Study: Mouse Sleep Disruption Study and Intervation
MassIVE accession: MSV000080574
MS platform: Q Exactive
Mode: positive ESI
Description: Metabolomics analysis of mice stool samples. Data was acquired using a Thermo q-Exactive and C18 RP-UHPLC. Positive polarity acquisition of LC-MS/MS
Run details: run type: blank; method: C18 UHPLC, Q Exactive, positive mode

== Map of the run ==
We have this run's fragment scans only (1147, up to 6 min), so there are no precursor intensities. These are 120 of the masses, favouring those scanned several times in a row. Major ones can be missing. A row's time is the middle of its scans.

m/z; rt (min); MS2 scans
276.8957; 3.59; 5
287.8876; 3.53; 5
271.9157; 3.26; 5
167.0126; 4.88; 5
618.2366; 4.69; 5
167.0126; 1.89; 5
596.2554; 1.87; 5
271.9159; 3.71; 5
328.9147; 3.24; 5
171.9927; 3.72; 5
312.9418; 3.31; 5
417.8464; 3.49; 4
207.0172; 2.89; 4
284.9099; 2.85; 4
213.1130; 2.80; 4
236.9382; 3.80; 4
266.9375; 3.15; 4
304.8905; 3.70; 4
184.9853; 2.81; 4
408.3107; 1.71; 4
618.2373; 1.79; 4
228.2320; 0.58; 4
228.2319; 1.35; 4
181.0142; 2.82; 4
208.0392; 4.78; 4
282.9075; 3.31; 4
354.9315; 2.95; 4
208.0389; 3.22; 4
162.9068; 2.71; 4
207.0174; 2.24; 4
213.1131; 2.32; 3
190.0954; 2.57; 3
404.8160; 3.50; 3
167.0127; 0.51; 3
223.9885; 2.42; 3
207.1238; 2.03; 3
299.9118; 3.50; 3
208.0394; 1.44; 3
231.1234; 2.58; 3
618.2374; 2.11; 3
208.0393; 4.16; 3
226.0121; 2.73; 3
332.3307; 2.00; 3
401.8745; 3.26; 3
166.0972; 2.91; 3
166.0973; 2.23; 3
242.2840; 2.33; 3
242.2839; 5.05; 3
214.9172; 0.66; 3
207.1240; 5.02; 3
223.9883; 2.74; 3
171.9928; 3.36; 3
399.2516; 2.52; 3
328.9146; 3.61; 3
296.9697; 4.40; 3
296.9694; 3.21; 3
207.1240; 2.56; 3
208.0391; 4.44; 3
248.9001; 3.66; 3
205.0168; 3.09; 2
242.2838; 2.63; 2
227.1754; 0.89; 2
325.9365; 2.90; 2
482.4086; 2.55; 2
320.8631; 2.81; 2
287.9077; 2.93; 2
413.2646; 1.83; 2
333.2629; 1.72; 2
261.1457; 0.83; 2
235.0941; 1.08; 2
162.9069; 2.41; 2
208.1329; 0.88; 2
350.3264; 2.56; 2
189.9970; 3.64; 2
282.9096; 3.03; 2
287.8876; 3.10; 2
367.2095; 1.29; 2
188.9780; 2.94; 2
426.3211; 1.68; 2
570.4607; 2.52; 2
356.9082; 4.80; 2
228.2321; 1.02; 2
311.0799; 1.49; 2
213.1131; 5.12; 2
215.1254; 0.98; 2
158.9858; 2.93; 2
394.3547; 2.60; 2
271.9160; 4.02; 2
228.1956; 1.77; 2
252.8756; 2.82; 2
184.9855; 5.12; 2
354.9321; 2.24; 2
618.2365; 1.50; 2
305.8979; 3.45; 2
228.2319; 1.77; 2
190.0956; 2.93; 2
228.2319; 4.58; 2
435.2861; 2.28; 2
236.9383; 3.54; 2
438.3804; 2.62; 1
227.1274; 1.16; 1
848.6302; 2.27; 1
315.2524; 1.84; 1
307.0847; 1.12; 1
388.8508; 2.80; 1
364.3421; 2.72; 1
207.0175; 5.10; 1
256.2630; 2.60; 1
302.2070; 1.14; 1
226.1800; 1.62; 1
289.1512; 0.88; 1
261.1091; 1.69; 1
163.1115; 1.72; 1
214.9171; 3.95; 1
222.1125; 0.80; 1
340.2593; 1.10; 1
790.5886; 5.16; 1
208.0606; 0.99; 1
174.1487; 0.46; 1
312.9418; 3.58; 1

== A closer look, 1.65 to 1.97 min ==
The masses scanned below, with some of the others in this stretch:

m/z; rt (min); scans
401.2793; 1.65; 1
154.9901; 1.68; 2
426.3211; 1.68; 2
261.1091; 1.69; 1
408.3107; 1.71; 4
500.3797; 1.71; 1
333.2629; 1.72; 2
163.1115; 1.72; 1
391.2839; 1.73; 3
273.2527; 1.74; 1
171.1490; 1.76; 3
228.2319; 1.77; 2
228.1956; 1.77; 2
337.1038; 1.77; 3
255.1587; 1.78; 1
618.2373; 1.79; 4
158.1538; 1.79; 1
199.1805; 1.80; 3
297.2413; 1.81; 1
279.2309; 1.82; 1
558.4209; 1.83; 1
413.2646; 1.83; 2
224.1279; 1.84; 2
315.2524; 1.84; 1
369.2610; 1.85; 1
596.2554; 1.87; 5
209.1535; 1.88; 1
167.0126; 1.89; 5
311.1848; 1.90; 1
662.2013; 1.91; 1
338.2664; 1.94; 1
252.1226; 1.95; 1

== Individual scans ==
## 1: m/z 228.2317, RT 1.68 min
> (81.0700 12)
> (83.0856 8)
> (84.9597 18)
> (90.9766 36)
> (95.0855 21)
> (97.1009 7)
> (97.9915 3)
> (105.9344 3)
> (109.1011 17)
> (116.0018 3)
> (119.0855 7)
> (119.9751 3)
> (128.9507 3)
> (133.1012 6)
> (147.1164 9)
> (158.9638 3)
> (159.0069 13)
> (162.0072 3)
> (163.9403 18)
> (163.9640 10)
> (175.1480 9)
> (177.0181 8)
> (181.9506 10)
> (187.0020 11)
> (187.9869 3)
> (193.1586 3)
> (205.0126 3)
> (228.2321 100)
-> Reads as inorganic or metal-containing ion. This scan alone may not settle the call. (p = 0.78)

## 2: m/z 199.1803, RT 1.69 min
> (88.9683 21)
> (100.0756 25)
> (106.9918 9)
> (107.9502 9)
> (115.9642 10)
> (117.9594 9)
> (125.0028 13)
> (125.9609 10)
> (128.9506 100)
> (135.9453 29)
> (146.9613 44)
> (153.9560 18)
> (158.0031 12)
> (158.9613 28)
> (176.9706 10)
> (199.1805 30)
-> Ion formula C11H23N2O+; adduct and structure open. Another ion of the same compound would help confirm this. Some main peaks are unassigned, so the spectrum may be mixed.

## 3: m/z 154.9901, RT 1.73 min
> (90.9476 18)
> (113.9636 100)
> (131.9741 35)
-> Reads as inorganic or metal-containing ion. (p = 0.80)

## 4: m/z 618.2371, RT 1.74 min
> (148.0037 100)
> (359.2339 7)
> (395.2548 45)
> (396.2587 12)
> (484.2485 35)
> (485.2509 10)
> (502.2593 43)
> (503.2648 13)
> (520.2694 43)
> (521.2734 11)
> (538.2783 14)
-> Tentatively 3-Sulfocholyltaurine, CC(CCC(=O)NCCS(=O)(=O)O)C1CCC2C3C(O)CC4CC(OS(=O)(=O)O)CCC4(C)C3CC(O)C12C or a related isomer (C26H45NO10S2, [M+Na]+). (p = 0.52). Likely class: Steroids and steroid derivatives.
Peaks:
- 520.2694 C26H43NNaO6S+ (loss of H2O4S)
- 502.2593 C25H42O8S+•
- 484.2485 C25H40O7S+•
Candidates for C26H45NO10S2 [M+Na]+, with the chance of each:
- 3-Sulfocholyltaurine, CC(CCC(=O)NCCS(=O)(=O)O)C1CCC2C3C(O)CC4CC(OS(=O)(=O)O)CCC4(C)C3CC(O)C12C 0.07
- CC(CCC(=O)NCCS(=O)(=O)O)C1CCC2C3C(OS(=O)(=O)O)CC4CC(O)CCC4(C)C3CC(O)C12C 0.07
- CC(CCC(=O)NCCS(=O)(=O)O)C1CCC2C3C(OS(=O)(=O)O)C(O)C4CC(O)CCC4(C)C3CCC12C 0.07
- not listed 0.79

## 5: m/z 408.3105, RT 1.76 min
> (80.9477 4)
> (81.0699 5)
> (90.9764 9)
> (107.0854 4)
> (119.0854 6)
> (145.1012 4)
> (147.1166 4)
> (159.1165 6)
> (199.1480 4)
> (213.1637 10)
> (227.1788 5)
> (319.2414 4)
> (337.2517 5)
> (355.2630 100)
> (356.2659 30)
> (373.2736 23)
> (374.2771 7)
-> Tentatively 7alpha-hydroxy-3-oxo-5beta-cholan-24-oate, CC(CCC(=O)O)C1CCC2C3C(O)CC4CC(=O)CCC4(C)C3CCC12C or a related isomer (C24H38O4, [M+NH4]+). (p = 0.68). Likely class: Steroids and steroid derivatives.
Peaks:
- 373.2736 C24H37O3+ (loss of H2O + NH3)
- 355.2630 C24H35O2+ (loss of 2 H2O + NH3)
- 337.2517 C24H33O+
- 319.2414 C24H31+
- 213.1637 C16H21+
- 199.1480 C15H19+
- 159.1165 C12H15+
- 147.1166 C11H15+
- 145.1012 C11H13+
- 119.0854 C9H11+
- 107.0854 C8H11+
- 81.0699 C6H9+

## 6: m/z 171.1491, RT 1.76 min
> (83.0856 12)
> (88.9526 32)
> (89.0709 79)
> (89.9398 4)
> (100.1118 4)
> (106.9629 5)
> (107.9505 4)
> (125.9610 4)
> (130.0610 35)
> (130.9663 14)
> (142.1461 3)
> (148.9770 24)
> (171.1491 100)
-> C9H19N2O+; most likely C9H18N2O as [M+H]+. No structure assigned.

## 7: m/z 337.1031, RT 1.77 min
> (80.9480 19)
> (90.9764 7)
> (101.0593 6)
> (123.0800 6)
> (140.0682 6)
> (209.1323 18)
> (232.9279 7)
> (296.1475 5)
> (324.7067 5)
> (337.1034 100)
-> Tentative composition C18H18NaO5+. Another ion of the same compound would help confirm this.

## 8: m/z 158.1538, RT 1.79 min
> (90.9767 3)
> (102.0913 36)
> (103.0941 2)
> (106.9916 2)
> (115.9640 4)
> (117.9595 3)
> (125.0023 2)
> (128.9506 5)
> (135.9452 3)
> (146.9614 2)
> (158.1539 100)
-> C9H20NO+; most likely C9H19NO as [M+H]+. No structure assigned. (p = 0.95).
Peaks:
- 158.1539 C9H20NO+ precursor
- 102.0913 C5H12NO+ (loss of C4H8)

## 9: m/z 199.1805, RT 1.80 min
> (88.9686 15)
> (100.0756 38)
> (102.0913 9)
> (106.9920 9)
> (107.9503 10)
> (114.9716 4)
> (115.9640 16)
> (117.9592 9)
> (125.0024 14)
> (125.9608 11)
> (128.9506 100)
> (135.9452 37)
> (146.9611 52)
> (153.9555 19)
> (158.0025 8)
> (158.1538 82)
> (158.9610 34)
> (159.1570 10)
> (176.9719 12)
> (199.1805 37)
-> Tentative composition C11H23N2O+. Some main peaks are unassigned, so the spectrum may be mixed.

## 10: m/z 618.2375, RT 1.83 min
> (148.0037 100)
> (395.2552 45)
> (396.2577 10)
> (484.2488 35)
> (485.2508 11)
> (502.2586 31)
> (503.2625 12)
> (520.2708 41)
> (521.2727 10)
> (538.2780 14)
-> Tentatively 3-Sulfocholyltaurine, CC(CCC(=O)NCCS(=O)(=O)O)C1CCC2C3C(O)CC4CC(OS(=O)(=O)O)CCC4(C)C3CC(O)C12C or a related isomer (C26H45NO10S2, [M+Na]+). (p = 0.52). Likely class: Steroids and steroid derivatives.
Peaks:
- 520.2708 C26H43NNaO6S+ (loss of H2O4S)
- 502.2586 C25H42O8S+•
- 484.2488 C25H40O7S+•
Candidates for C26H45NO10S2 [M+Na]+, with the chance of each:
- 3-Sulfocholyltaurine, CC(CCC(=O)NCCS(=O)(=O)O)C1CCC2C3C(O)CC4CC(OS(=O)(=O)O)CCC4(C)C3CC(O)C12C 0.07
- CC(CCC(=O)NCCS(=O)(=O)O)C1CCC2C3C(OS(=O)(=O)O)CC4CC(O)CCC4(C)C3CC(O)C12C 0.07
- CC(CCC(=O)NCCS(=O)(=O)O)C1CCC2C3C(OS(=O)(=O)O)C(O)C4CC(O)CCC4(C)C3CCC12C 0.07
- not listed 0.79

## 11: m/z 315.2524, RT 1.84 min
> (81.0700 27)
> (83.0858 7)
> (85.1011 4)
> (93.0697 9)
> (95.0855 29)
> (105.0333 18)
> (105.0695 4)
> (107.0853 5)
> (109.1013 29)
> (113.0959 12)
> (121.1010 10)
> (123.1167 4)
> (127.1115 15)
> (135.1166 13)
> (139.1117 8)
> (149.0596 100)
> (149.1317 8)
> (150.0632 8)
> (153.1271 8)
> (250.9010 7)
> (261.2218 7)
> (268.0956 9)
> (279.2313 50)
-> [M+H]+ of C18H34O4. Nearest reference: FA 18:1;O2; the fit is partial. Belongs to fatty acid.
Peaks:
- 279.2313 C18H31O2+ (loss of 2 H2O)
- 261.2218 C18H29O+ (loss of 3 H2O)
- 153.1271 C10H17O+
- 149.1317 C11H17+
- 135.1166 C10H15+
- 123.1167 C9H15+
- 121.1010 C9H13+
- 113.0959 C7H13O+
- 109.1013 C8H13+
- 107.0853 C8H11+
- 105.0333 C7H5O+
- 95.0855 C7H11+
- 93.0697 C7H9+
- 85.1011 C6H13+
- 83.0858 C6H11+
- 81.0700 C6H9+

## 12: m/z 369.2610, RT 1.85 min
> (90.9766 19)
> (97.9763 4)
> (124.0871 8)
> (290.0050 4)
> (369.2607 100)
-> Ion formula C19H38NaO5+; adduct and structure open. Another ion of the same compound would help confirm this.

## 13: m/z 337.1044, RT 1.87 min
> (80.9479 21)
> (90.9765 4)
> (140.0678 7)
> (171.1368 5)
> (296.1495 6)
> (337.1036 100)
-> Ion formula C18H18NaO5+; adduct and structure open. Another ion of the same compound would help confirm this.

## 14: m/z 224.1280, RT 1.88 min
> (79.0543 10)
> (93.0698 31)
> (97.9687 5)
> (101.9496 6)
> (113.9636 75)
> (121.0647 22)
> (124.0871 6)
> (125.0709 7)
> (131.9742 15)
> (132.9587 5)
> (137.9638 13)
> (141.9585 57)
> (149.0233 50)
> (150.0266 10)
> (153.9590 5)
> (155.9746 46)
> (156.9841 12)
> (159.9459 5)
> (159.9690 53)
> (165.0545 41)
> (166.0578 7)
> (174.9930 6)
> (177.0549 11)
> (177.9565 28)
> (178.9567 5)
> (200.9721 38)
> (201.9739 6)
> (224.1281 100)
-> Ion formula C12H18NO3+; adduct and structure open. This scan alone may not settle the call. Some main peaks are unassigned, so the spectrum may be mixed.

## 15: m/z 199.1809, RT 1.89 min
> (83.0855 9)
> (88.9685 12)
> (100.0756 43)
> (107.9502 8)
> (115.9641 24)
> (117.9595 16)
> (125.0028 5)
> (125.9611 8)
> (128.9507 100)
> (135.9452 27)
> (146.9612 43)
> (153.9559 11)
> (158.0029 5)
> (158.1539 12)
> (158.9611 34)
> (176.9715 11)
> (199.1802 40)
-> Not annotated.

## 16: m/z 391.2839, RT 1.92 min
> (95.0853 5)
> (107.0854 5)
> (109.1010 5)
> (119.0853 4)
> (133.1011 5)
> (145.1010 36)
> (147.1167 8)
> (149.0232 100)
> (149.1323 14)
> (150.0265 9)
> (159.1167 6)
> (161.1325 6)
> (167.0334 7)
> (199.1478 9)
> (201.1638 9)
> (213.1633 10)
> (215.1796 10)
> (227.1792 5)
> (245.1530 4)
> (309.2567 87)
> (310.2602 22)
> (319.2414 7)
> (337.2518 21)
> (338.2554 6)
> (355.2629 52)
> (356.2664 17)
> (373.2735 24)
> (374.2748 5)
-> Comes out with scan 5, and together they fit one molecule, C24H38O4, as [M+NH4]+ there and [M+H]+ here. Without that clue: [M+H]+ of C24H38O4; probably 12-Ketolithocholic acid, CC(CCC(=O)O)C1CCC2C3CCC4CC(O)CCC4(C)C3CC(=O)C12C or a near isomer. (p = 0.75). Likely class: Steroids and steroid derivatives.
Peaks:
- 373.2735 C24H37O3+ (loss of H2O)
- 355.2629 C24H35O2+ (loss of 2 H2O)
- 337.2518 C24H33O+ (loss of 3 H2O)
- 319.2414 C24H31+
- 309.2567 C23H33+
- 245.1530 C16H21O2+
- 227.1792 C17H23+
- 215.1796 C16H23+
- 213.1633 C16H21+
- 201.1638 C15H21+
- 199.1478 C15H19+
- 167.0334 C8H7O4+
- 161.1325 C12H17+
- 159.1167 C12H15+
- 149.1323 C11H17+
- 149.0232 C8H5O3+
- 147.1167 C11H15+
- 145.1010 C11H13+
- 133.1011 C10H13+
- 119.0853 C9H11+
- 109.1010 C8H13+
- 107.0854 C8H11+
- 95.0853 C7H11+
Candidates for C24H38O4 [M+H]+, with the chance of each:
- 12-Ketolithocholic acid, CC(CCC(=O)O)C1CCC2C3CCC4CC(O)CCC4(C)C3CC(=O)C12C 0.29
- 3beta-Hydroxy-11-oxo-5beta-cholan-24-oic Acid, CC(CCC(=O)O)C1CCC2C3CCC4CC(O)CCC4(C)C3C(=O)CC12C 0.12
- 3alpha,7beta-Dihydroxy-5beta-chol-22-en-24-oic Acid, CC(C=CC(=O)O)C1CCC2C3C(O)CC4CC(O)CCC4(C)C3CCC12C 0.06
- 7beta-Hydroxy-12-oxo-5beta-cholan-24-oic Acid, CC(CCC(=O)O)C1CCC2C3C(O)CC4CCCCC4(C)C3CC(=O)C12C 0.05
- not listed 0.48

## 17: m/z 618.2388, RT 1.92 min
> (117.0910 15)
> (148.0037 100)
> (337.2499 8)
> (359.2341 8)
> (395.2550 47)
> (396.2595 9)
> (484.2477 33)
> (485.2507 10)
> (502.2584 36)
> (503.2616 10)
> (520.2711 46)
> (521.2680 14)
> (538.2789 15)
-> Tentatively 3-Sulfocholyltaurine, CC(CCC(=O)NCCS(=O)(=O)O)C1CCC2C3C(O)CC4CC(OS(=O)(=O)O)CCC4(C)C3CC(O)C12C or a related isomer (C26H45NO10S2, [M+Na]+). (p = 0.52). Likely class: Steroids and steroid derivatives.
Peaks:
- 538.2789 C26H45NNaO7S+ (loss of SO3)
- 520.2711 C26H43NNaO6S+ (loss of H2O4S)
- 337.2499 C22H34NaO+
- 117.0910 C6H13O2+
Candidates for C26H45NO10S2 [M+Na]+, with the chance of each:
- 3-Sulfocholyltaurine, CC(CCC(=O)NCCS(=O)(=O)O)C1CCC2C3C(O)CC4CC(OS(=O)(=O)O)CCC4(C)C3CC(O)C12C 0.07
- CC(CCC(=O)NCCS(=O)(=O)O)C1CCC2C3C(OS(=O)(=O)O)CC4CC(O)CCC4(C)C3CC(O)C12C 0.07
- CC(CCC(=O)NCCS(=O)(=O)O)C1CCC2C3C(OS(=O)(=O)O)C(O)C4CC(O)CCC4(C)C3CCC12C 0.07
- not listed 0.79

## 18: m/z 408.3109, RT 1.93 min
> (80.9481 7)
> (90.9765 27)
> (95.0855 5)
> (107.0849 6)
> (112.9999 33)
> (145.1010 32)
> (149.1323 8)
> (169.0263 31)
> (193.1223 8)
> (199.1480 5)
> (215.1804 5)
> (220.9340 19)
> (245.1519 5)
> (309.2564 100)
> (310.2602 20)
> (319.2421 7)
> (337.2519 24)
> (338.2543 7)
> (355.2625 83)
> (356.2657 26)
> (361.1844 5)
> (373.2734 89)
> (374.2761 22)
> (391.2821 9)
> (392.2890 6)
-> Appears at about the same time as scan 16, and the two masses fit one molecule, C24H38O4, as [M+H]+ there and [M+NH4]+ here. [M+NH4]+ of C24H38O4; best candidate, uncertain: 12-Ketolithocholic acid, CC(CCC(=O)O)C1CCC2C3CCC4CC(O)CCC4(C)C3CC(=O)C12C. (p = 0.55). Likely class: Steroids and steroid derivatives.
Peaks:
- 373.2734 C24H37O3+ (loss of H2O + NH3)
- 355.2625 C24H35O2+ (loss of 2 H2O + NH3)
- 337.2519 C24H33O+
- 319.2421 C24H31+
- 309.2564 C23H33+
- 199.1480 C15H19+
- 193.1223 C12H17O2+
- 149.1323 C11H17+
- 145.1010 C11H13+
- 107.0849 C8H11+
- 95.0855 C7H11+
Candidates for C24H38O4 [M+NH4]+, with the chance of each:
- 12-Ketolithocholic acid, CC(CCC(=O)O)C1CCC2C3CCC4CC(O)CCC4(C)C3CC(=O)C12C 0.55
- 7beta-Hydroxy-12-oxo-5beta-cholan-24-oic Acid, CC(CCC(=O)O)C1CCC2C3C(O)CC4CCCCC4(C)C3CC(=O)C12C 0.07
- 3a,7k-chenodeoxy-cholic-acid, CC(CCC(=O)O)C1CCC2C3C(=O)CC4CC(O)CCC4(C)C3CCC12C 0.06
- not listed 0.32

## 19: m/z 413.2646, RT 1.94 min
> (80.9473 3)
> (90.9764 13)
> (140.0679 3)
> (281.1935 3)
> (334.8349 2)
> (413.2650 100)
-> Tentative composition C24H38NaO4+. Another ion of the same compound would help confirm this.

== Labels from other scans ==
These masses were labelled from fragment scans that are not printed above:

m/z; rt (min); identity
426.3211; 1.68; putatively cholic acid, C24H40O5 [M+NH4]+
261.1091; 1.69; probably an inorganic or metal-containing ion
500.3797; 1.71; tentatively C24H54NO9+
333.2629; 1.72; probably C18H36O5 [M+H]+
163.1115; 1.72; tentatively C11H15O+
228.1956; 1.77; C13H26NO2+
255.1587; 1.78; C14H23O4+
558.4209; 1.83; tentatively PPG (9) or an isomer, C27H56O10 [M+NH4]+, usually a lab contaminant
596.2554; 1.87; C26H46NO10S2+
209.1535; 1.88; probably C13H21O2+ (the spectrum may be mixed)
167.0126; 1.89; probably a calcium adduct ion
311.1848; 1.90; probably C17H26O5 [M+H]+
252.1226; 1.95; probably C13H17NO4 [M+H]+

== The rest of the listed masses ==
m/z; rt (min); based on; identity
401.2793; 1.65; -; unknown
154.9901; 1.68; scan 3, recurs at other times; probably an inorganic or metal-containing ion (perhaps background, or a peak's tail)
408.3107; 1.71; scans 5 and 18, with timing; tentatively 7alpha-hydroxy-3-oxo-5beta-cholan-24-oate or an isomer, C24H38O4 [M+NH4]+, though it may just be [M+NH4]+ of the molecule that gives 391.2839 (likely 12-Ketolithocholic acid or an isomer)
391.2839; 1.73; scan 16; likely 12-Ketolithocholic acid or an isomer, C24H38O4 [M+H]+
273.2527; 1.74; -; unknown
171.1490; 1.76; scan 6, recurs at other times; probably C9H18N2O [M+H]+ (perhaps background, or a peak's tail)
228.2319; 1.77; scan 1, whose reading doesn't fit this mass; unknown
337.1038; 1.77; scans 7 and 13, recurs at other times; tentatively C18H18NaO5+ (perhaps background, or a peak's tail)
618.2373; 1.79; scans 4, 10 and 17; tentatively 3-Sulfocholyltaurine or an isomer, C26H45NO10S2 [M+Na]+
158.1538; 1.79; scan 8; probably C9H19NO [M+H]+
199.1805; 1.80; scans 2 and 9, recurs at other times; probably C11H23N2O+ (the spectrum may be mixed) (perhaps background, or a peak's tail)
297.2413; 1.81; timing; probably [M+H-H2O]+ of the molecule that gives 315.2524 (tentatively FA 18:1;O2 or an isomer)
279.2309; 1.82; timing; probably [M+H-2H2O]+ of the molecule that gives 315.2524 (tentatively FA 18:1;O2 or an isomer)
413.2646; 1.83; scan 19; tentatively C24H38NaO4+
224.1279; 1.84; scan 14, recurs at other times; probably C12H18NO3+ (the spectrum may be mixed) (perhaps background, or a peak's tail)
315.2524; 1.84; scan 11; tentatively FA 18:1;O2 or an isomer, C18H34O4 [M+H]+
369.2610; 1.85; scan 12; probably C19H38NaO5+
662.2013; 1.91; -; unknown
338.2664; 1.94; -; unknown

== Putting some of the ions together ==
- At 1.84 min, 3 masses probably come from one molecule, tentatively FA 18:1;O2 or an isomer (C18H34O4): 315.2524 [M+H]+, 297.2413 [M+H-H2O]+ and 279.2309 [M+H-2H2O]+.